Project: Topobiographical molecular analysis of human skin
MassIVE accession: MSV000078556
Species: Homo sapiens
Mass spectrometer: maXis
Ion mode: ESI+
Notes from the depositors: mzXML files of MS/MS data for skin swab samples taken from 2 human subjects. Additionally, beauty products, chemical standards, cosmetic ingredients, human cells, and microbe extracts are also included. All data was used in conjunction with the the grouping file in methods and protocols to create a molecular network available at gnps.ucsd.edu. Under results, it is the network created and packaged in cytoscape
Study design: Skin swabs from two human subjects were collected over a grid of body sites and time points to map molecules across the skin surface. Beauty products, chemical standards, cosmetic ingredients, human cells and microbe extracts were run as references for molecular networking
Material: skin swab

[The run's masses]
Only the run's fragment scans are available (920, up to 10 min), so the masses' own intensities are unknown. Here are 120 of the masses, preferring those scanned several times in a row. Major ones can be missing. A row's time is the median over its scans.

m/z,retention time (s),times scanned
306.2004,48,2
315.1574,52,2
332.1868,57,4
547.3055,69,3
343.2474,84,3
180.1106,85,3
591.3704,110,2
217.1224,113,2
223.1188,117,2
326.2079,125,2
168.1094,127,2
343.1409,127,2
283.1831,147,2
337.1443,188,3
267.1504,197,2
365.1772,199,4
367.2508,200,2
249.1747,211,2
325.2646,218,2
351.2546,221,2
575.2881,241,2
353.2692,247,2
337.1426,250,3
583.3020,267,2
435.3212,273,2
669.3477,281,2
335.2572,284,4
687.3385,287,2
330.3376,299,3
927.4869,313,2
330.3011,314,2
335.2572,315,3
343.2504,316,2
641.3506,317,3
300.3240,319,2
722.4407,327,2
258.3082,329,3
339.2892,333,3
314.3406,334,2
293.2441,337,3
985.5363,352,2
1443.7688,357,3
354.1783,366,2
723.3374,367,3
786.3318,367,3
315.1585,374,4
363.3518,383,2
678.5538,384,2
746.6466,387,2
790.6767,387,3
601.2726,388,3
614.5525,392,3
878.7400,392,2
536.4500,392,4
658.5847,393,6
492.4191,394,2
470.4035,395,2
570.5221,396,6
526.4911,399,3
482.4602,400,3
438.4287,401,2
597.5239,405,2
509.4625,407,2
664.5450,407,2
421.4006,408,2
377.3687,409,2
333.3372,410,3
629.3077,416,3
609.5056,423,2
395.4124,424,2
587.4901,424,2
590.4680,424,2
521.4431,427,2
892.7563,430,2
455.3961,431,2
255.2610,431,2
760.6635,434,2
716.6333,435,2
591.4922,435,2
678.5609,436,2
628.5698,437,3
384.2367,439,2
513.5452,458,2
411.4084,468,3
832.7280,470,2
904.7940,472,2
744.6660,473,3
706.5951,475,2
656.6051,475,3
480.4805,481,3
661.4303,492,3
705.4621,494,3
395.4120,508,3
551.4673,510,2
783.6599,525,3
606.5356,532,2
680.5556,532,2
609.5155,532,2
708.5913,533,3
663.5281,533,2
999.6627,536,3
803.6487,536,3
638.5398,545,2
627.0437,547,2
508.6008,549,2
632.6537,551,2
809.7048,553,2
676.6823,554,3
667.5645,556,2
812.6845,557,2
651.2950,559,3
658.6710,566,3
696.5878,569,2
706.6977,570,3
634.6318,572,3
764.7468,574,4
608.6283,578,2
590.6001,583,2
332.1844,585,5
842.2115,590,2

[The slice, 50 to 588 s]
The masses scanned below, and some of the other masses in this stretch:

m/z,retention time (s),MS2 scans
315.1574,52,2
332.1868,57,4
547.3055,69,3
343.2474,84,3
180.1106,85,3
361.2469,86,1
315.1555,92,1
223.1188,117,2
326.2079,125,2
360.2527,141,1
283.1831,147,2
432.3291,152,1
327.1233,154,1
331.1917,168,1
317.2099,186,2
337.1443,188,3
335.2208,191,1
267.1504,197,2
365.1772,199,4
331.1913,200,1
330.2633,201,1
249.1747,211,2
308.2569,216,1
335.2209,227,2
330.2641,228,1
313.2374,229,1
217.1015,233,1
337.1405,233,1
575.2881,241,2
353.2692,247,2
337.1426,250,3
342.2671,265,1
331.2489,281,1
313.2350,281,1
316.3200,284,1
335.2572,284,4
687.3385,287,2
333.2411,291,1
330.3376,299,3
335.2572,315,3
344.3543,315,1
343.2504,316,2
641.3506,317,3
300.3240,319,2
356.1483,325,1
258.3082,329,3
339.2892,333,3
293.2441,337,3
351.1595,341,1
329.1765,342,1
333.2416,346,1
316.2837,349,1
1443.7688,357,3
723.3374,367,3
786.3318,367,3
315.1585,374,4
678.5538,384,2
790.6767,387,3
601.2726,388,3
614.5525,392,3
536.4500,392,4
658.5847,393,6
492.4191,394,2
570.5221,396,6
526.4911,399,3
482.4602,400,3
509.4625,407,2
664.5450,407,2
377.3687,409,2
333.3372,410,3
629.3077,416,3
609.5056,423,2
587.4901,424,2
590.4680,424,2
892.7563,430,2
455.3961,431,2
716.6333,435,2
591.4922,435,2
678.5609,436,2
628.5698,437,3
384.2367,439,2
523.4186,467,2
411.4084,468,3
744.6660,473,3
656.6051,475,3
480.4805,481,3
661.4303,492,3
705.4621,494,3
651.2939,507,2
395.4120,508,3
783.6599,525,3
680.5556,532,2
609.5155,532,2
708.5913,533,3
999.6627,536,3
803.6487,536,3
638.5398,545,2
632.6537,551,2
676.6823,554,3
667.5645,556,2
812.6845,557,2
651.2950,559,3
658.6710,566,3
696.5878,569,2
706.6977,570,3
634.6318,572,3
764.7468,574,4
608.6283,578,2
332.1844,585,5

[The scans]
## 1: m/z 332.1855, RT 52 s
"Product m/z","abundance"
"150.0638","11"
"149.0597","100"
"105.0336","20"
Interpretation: Tentative composition C19H26NO4+. Class: Benzene and substituted derivatives.
Peak formulas, by exact mass:
149.0597 = C9H9O2+ loss of C10H17NO2
105.0336 = C7H5O+

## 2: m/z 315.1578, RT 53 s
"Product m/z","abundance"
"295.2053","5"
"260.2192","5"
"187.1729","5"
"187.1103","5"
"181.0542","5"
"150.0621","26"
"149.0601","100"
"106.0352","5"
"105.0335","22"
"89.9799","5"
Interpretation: Tentative composition C19H23O4+. Another ion of the same compound would help confirm this.
Peak formulas, by exact mass:
187.1103 = C13H15O+ loss of C6H8O3
149.0601 = C9H9O2+ loss of C10H14O2
105.0335 = C7H5O+

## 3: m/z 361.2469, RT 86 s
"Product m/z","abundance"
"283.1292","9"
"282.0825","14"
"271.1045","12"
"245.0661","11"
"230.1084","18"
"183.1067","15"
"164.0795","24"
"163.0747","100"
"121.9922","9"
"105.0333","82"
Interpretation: Tentative composition C21H33N2O3+.
Peak formulas, by exact mass:
163.0747 = C10H11O2+ loss of C11H22N2O
105.0333 = C7H5O+

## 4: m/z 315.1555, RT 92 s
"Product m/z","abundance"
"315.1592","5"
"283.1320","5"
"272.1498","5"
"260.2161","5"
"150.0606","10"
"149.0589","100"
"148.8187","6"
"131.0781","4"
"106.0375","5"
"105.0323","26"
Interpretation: Tentative composition C17H24NaO4+.
Peak formulas, by exact mass:
283.1320 = C16H20NaO3+ loss of CH4O
149.0589 = C9H9O2+ loss of C8H15NaO2
Chance of each structure for C17H24O4 [M+Na]+:
0.19 2-octanoyloxyethyl benzoate, CCCCCCCC(=O)OCCOC(=O)c1ccccc1
0.05 2-(2-ethylhexanoyloxy)ethyl benzoate, CCCCC(CC)C(=O)OCCOC(=O)c1ccccc1
0.76 other

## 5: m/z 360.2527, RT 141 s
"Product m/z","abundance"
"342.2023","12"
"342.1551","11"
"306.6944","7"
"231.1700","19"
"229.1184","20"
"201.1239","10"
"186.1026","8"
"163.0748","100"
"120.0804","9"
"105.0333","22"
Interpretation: Tentative composition C22H34NO3+.
Peak formulas, by exact mass:
229.1184 = C15H17O2+ loss of C7H17NO
201.1239 = C14H17O+ loss of C8H17NO2
163.0748 = C10H11O2+ loss of C12H23NO
120.0804 = C8H10N+
105.0333 = C7H5O+

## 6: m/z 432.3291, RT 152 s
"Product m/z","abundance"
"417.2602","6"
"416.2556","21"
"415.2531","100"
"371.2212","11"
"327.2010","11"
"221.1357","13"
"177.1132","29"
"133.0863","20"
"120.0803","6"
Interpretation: Tentative composition C23H46NO6+. The call may need more than this one scan. Some main peaks are unassigned, so the spectrum may be mixed.

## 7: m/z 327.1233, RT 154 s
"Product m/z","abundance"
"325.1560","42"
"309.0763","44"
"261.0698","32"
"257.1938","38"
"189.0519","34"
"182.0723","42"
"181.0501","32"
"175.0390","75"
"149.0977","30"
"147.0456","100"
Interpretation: Tentative composition C19H19O5+. This scan alone may not settle the call.

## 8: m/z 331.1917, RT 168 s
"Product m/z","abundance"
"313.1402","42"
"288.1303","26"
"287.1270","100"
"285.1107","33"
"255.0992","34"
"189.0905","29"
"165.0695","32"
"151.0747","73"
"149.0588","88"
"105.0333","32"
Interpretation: Tentative composition C20H27O4+. This scan alone may not settle the call.
Peak formulas, by exact mass:
287.1270 = C17H19O4+ loss of C3H8
189.0905 = C12H13O2+ loss of C8H14O2
165.0695 = C13H9+
151.0747 = C9H11O2+ loss of C11H16O2
149.0588 = C9H9O2+ loss of C11H18O2
105.0333 = C7H5O+

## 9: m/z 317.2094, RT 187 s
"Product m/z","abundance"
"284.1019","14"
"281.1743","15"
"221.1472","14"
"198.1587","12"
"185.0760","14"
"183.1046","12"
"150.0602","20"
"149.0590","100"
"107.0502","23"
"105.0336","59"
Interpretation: Tentative composition C20H29O3+. This scan alone may not settle the call.
Peak formulas, by exact mass:
149.0590 = C9H9O2+ loss of C11H20O
107.0502 = C7H7O+
105.0336 = C7H5O+
Chance of each structure for C20H28O3 [M+H]+:
0.24 CC(C)c1cc(C=O)c(C2(C)CCCC(C)(C)C2C=O)cc1O
0.76 other

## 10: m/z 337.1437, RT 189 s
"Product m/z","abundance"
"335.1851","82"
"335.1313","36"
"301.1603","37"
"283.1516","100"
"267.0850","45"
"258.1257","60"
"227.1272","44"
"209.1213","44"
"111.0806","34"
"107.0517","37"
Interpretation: Tentative composition C19H22NaO4+. Another ion of the same compound would help confirm this.

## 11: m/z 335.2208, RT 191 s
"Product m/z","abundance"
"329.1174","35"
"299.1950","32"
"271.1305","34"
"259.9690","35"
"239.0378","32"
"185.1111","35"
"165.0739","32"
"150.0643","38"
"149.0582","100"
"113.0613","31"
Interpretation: Tentative composition C18H32NaO4+. Another ion of the same compound would help confirm this. Some main peaks are unassigned, so the spectrum may be mixed.

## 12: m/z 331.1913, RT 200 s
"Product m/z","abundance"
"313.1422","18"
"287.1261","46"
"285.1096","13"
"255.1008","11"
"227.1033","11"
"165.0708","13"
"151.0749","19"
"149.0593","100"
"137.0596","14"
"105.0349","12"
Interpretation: Tentative composition C20H27O4+.
Peak formulas, by exact mass:
287.1261 = C17H19O4+ loss of C3H8
227.1033 = C15H15O2+ loss of C5H12O2
165.0708 = C13H9+
151.0749 = C9H11O2+ loss of C11H16O2
149.0593 = C9H9O2+ loss of C11H18O2
137.0596 = C8H9O2+ loss of C12H18O2

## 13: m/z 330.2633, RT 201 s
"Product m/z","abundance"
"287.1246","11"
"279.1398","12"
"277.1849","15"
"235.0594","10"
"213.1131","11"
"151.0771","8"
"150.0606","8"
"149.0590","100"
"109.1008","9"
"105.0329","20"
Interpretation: Tentative composition C18H36NO4+.
Peak formulas, by exact mass:
149.0590 = C9H9O2+
109.1008 = C8H13+
105.0329 = C7H5O+

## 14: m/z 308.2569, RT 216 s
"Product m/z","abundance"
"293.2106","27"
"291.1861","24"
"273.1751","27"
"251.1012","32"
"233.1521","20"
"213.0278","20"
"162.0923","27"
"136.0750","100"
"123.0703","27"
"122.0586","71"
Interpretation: Tentative composition C19H34NO2+.

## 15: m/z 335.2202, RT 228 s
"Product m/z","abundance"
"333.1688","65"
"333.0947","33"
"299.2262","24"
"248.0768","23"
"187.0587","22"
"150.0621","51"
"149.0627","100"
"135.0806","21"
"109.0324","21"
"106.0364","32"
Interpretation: Tentative composition C20H31O4+. This scan alone may not settle the call.

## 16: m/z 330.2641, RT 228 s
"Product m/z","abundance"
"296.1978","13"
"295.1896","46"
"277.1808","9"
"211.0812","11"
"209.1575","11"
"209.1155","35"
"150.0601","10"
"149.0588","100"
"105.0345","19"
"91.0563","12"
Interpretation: Tentative composition C18H36NO4+. Some main peaks are unassigned, so the spectrum may be mixed.

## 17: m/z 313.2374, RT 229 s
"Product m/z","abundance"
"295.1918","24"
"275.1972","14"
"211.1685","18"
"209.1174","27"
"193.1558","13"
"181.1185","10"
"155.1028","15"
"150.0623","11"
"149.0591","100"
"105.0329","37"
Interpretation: Tentative composition C18H33O4+. This scan alone may not settle the call.
Peak formulas, by exact mass:
211.1685 = C13H23O2+ loss of C5H10O2
193.1558 = C13H21O+ loss of C5H12O3
149.0591 = C9H9O2+
105.0329 = C7H5O+

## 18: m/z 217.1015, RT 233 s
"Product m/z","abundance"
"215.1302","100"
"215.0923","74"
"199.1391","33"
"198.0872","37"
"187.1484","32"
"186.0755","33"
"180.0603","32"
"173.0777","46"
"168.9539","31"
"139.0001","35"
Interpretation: Tentative composition C9H17N2O2S+. This scan alone may not settle the call.

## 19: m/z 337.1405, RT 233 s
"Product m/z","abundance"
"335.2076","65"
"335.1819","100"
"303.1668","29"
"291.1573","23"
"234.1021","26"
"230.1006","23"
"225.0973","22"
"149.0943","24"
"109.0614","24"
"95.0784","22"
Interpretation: Tentative composition C19H22NaO4+. Another ion of the same compound would help confirm this.

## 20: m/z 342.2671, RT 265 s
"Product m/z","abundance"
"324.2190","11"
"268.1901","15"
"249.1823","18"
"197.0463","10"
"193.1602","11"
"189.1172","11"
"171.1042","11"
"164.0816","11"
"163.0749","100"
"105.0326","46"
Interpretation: Tentative composition C19H36NO4+. This scan alone may not settle the call.
Peak formulas, by exact mass:
268.1901 = C15H26NO3+ loss of C4H10O
249.1823 = C16H25O2+
163.0749 = C10H11O2+
105.0326 = C7H5O+

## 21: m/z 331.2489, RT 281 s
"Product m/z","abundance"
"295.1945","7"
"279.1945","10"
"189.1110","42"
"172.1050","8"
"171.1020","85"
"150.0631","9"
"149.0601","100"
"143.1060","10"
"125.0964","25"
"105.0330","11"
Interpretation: [M+H]+ of C18H34O5; best candidate, uncertain: 9-(9-hydroxynonoxy)-9-oxononanoic acid, O=C(O)CCCCCCCC(=O)OCCCCCCCCCO.
Peak formulas, by exact mass:
279.1945 = C17H27O3+
189.1110 = C9H17O4+ loss of C9H18O
171.1020 = C9H15O3+ loss of C9H20O2
149.0601 = C9H9O2+
143.1060 = C8H15O2+ loss of C10H20O3
125.0964 = C8H13O+
105.0330 = C7H5O+
Chance of each structure for C18H34O5 [M+H]+:
0.62 9-(9-hydroxynonoxy)-9-oxononanoic acid, O=C(O)CCCCCCCC(=O)OCCCCCCCCCO
0.38 other

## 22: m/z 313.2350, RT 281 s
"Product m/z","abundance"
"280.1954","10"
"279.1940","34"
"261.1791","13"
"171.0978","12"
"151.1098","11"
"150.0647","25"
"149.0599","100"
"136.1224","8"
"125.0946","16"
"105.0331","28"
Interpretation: Tentative composition C18H33O4+. Another ion of the same compound would help confirm this.
Peak formulas, by exact mass:
279.1940 = C17H27O3+
151.1098 = C10H15O+ loss of C8H18O3
149.0599 = C9H9O2+
125.0946 = C8H13O+ loss of C10H20O3
105.0331 = C7H5O+

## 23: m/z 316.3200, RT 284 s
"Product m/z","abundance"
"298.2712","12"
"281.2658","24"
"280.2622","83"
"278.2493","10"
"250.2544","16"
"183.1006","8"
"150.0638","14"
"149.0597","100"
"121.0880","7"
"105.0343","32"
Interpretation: Tentative composition C19H42NO2+. This scan alone may not settle the call.

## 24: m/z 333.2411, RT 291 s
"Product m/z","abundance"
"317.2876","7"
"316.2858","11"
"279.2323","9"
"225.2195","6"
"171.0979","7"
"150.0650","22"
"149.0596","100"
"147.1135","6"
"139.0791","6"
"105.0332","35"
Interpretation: Tentative composition C21H33O3+.
Peak formulas, by exact mass:
279.2323 = C18H31O2+ loss of C3H2O
225.2195 = C15H29O+ loss of C6H4O2
149.0596 = C9H9O2+ loss of C12H24O
105.0332 = C7H5O+

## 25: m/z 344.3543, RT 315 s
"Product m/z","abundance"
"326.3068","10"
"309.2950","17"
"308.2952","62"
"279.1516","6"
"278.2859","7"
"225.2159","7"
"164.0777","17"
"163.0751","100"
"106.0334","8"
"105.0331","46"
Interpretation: Tentative composition C21H46NO2+. This scan alone may not settle the call.

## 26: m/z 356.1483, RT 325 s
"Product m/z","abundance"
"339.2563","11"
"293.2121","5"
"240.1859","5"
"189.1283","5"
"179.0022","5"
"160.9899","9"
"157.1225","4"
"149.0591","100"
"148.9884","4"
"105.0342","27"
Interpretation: Tentative composition C20H22NO5+. This scan alone may not settle the call.
Peak formulas, by exact mass:
189.1283 = C13H17O+ loss of C7H5NO4
149.0591 = C9H9O2+
105.0342 = C7H5O+

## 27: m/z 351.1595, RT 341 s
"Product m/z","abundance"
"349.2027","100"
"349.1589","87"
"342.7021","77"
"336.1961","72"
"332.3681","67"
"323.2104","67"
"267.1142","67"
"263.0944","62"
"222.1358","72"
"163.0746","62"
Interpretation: Tentative composition C20H24NaO4+. Another ion of the same compound would help confirm this.

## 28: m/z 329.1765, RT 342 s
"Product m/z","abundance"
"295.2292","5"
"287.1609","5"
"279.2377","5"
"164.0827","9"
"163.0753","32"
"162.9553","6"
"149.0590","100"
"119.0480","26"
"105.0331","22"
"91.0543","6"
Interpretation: Tentative composition C20H25O4+.
Peak formulas, by exact mass:
287.1609 = C18H23O3+ loss of C2H2O
163.0753 = C10H11O2+ loss of C10H14O2
149.0590 = C9H9O2+ loss of C11H16O2
119.0480 = C8H7O+
105.0331 = C7H5O+
91.0543 = C7H7+

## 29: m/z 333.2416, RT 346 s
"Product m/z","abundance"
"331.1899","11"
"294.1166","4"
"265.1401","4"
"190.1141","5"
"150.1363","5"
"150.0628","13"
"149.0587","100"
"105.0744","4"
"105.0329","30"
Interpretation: Tentative composition C21H33O3+. This scan alone may not settle the call.
Peak formulas, by exact mass:
149.0587 = C9H9O2+ loss of C12H24O
105.0329 = C7H5O+

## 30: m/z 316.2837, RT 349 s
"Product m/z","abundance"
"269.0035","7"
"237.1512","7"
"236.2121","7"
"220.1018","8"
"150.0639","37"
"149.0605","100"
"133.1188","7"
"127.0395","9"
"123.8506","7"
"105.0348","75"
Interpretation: Ion formula C18H38NO3+; adduct and structure open. This scan alone may not settle the call.

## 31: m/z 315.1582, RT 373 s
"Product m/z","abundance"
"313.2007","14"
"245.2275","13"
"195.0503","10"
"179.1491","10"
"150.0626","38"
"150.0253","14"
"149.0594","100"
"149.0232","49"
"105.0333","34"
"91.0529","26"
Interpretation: Tentative composition C19H23O4+.
Peak formulas, by exact mass:
149.0594 = C9H9O2+ loss of C10H14O2
149.0232 = C8H5O3+ loss of C11H18O
105.0333 = C7H5O+
91.0529 = C7H7+

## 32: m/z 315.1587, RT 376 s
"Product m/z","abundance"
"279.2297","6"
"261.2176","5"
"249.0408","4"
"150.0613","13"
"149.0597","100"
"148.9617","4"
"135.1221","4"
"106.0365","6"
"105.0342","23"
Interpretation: Tentative composition C19H23O4+. This scan alone may not settle the call.
Peak formulas, by exact mass:
149.0597 = C9H9O2+ loss of C10H14O2
105.0342 = C7H5O+

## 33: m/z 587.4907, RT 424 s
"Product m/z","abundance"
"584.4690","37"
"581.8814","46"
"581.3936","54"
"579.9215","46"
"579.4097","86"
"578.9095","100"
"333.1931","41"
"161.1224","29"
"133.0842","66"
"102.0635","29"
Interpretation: Tentative composition C34H67O7+.

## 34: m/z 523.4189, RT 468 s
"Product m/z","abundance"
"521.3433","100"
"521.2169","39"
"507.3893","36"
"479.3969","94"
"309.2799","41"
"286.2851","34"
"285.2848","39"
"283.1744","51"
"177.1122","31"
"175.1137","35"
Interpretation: Tentative composition C28H59O8+. The call may need more than this one scan.

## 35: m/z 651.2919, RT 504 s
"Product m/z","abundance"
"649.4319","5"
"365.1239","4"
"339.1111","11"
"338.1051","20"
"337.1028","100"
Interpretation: Tentative composition C38H44NaO8+. Another ion of the same compound would help confirm this.
Peak formulas, by exact mass:
365.1239 = C18H21O8+

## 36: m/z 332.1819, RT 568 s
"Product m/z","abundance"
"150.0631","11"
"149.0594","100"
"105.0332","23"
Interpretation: Tentative composition C19H26NO4+. This scan alone may not settle the call.
Peak formulas, by exact mass:
149.0594 = C9H9O2+ loss of C10H17NO2
105.0332 = C7H5O+

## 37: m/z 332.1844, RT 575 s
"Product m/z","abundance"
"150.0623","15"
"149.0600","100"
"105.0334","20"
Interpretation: Tentative composition C19H26NO4+. Class: Benzene and substituted derivatives.
Peak formulas, by exact mass:
149.0600 = C9H9O2+ loss of C10H17NO2
105.0334 = C7H5O+

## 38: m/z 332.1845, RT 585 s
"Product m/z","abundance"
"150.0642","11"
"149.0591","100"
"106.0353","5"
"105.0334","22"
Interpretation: Tentative composition C19H26NO4+. This scan alone may not settle the call.
Peak formulas, by exact mass:
149.0591 = C9H9O2+ loss of C10H17NO2
105.0334 = C7H5O+

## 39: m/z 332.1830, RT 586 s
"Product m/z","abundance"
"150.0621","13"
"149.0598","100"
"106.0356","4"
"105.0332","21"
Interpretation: Tentative composition C19H26NO4+. This scan alone may not settle the call.
Peak formulas, by exact mass:
149.0598 = C9H9O2+ loss of C10H17NO2
105.0332 = C7H5O+

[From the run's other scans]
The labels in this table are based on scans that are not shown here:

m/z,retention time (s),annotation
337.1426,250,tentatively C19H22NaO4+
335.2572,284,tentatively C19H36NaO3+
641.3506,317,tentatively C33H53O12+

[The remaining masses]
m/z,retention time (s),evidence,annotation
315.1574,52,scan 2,tentatively C19H23O4+
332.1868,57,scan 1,tentatively C19H26NO4+
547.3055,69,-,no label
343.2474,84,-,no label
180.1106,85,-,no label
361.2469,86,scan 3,tentatively C21H33N2O3+
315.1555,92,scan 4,tentatively C17H24NaO4+
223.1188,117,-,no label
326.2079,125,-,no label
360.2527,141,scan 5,tentatively C22H34NO3+
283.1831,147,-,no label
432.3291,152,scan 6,tentatively C23H46NO6+ (the spectrum may be mixed)
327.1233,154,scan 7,tentatively C19H19O5+
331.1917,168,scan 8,tentatively C20H27O4+
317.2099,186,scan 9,tentatively C20H29O3+
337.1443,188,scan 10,tentatively C19H22NaO4+
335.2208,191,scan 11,tentatively C18H32NaO4+ (the spectrum may be mixed)
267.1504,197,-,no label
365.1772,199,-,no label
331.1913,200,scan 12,tentatively C20H27O4+
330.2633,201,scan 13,tentatively C18H36NO4+
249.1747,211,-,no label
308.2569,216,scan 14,tentatively C19H34NO2+
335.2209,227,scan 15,tentatively C20H31O4+
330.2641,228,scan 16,tentatively C18H36NO4+ (the spectrum may be mixed)
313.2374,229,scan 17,tentatively C18H33O4+
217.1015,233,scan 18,tentatively C9H17N2O2S+
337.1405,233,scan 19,tentatively C19H22NaO4+
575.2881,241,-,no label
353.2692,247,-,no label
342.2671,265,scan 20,tentatively C19H36NO4+
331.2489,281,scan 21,"tentatively 9-(9-hydroxynonoxy)-9-oxononanoic acid, C18H34O5 [M+H]+"
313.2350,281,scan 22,tentatively C18H33O4+
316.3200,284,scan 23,tentatively C19H42NO2+
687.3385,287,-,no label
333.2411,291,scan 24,tentatively C21H33O3+
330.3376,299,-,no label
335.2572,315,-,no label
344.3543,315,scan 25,tentatively C21H46NO2+
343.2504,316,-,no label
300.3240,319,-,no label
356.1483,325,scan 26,tentatively C20H22NO5+
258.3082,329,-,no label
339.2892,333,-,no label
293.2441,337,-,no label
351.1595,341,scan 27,tentatively C20H24NaO4+
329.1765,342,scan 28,tentatively C20H25O4+
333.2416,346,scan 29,tentatively C21H33O3+
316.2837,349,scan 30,probably C18H38NO3+
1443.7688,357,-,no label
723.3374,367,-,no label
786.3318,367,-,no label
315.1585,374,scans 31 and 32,tentatively C19H23O4+
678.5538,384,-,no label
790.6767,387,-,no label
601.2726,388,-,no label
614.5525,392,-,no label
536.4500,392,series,"probably a PEG-type polymer or detergent, in a series 44.026 Da apart in neutral mass"
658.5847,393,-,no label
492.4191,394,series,"probably a PEG-type polymer or detergent, in a series 44.026 Da apart in neutral mass"
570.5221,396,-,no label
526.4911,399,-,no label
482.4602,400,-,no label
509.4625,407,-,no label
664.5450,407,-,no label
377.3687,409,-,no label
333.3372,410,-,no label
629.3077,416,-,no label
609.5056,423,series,"probably a PEG-type polymer or detergent, in a series 44.026 Da apart in neutral mass"
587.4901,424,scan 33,"tentatively C34H67O7+, in a PEG-type series, so probably a contaminant"
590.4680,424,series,"probably a PEG-type polymer or detergent, in a series 44.026 Da apart in neutral mass"
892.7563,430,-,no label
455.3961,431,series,"probably a PEG-type polymer or detergent, in a series 44.026 Da apart in neutral mass"
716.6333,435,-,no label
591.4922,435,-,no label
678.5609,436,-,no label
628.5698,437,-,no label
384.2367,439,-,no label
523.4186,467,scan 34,tentatively C28H59O8+
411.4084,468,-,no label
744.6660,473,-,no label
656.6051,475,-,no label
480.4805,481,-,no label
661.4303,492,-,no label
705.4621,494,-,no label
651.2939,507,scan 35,tentatively C38H44NaO8+
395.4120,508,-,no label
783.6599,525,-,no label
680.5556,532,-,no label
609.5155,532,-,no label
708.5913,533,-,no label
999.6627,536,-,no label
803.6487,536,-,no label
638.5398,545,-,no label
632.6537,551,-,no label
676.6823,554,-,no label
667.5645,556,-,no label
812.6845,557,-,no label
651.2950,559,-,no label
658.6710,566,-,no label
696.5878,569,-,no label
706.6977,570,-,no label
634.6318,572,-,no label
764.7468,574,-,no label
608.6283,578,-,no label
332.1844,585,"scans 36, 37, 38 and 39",tentatively C19H26NO4+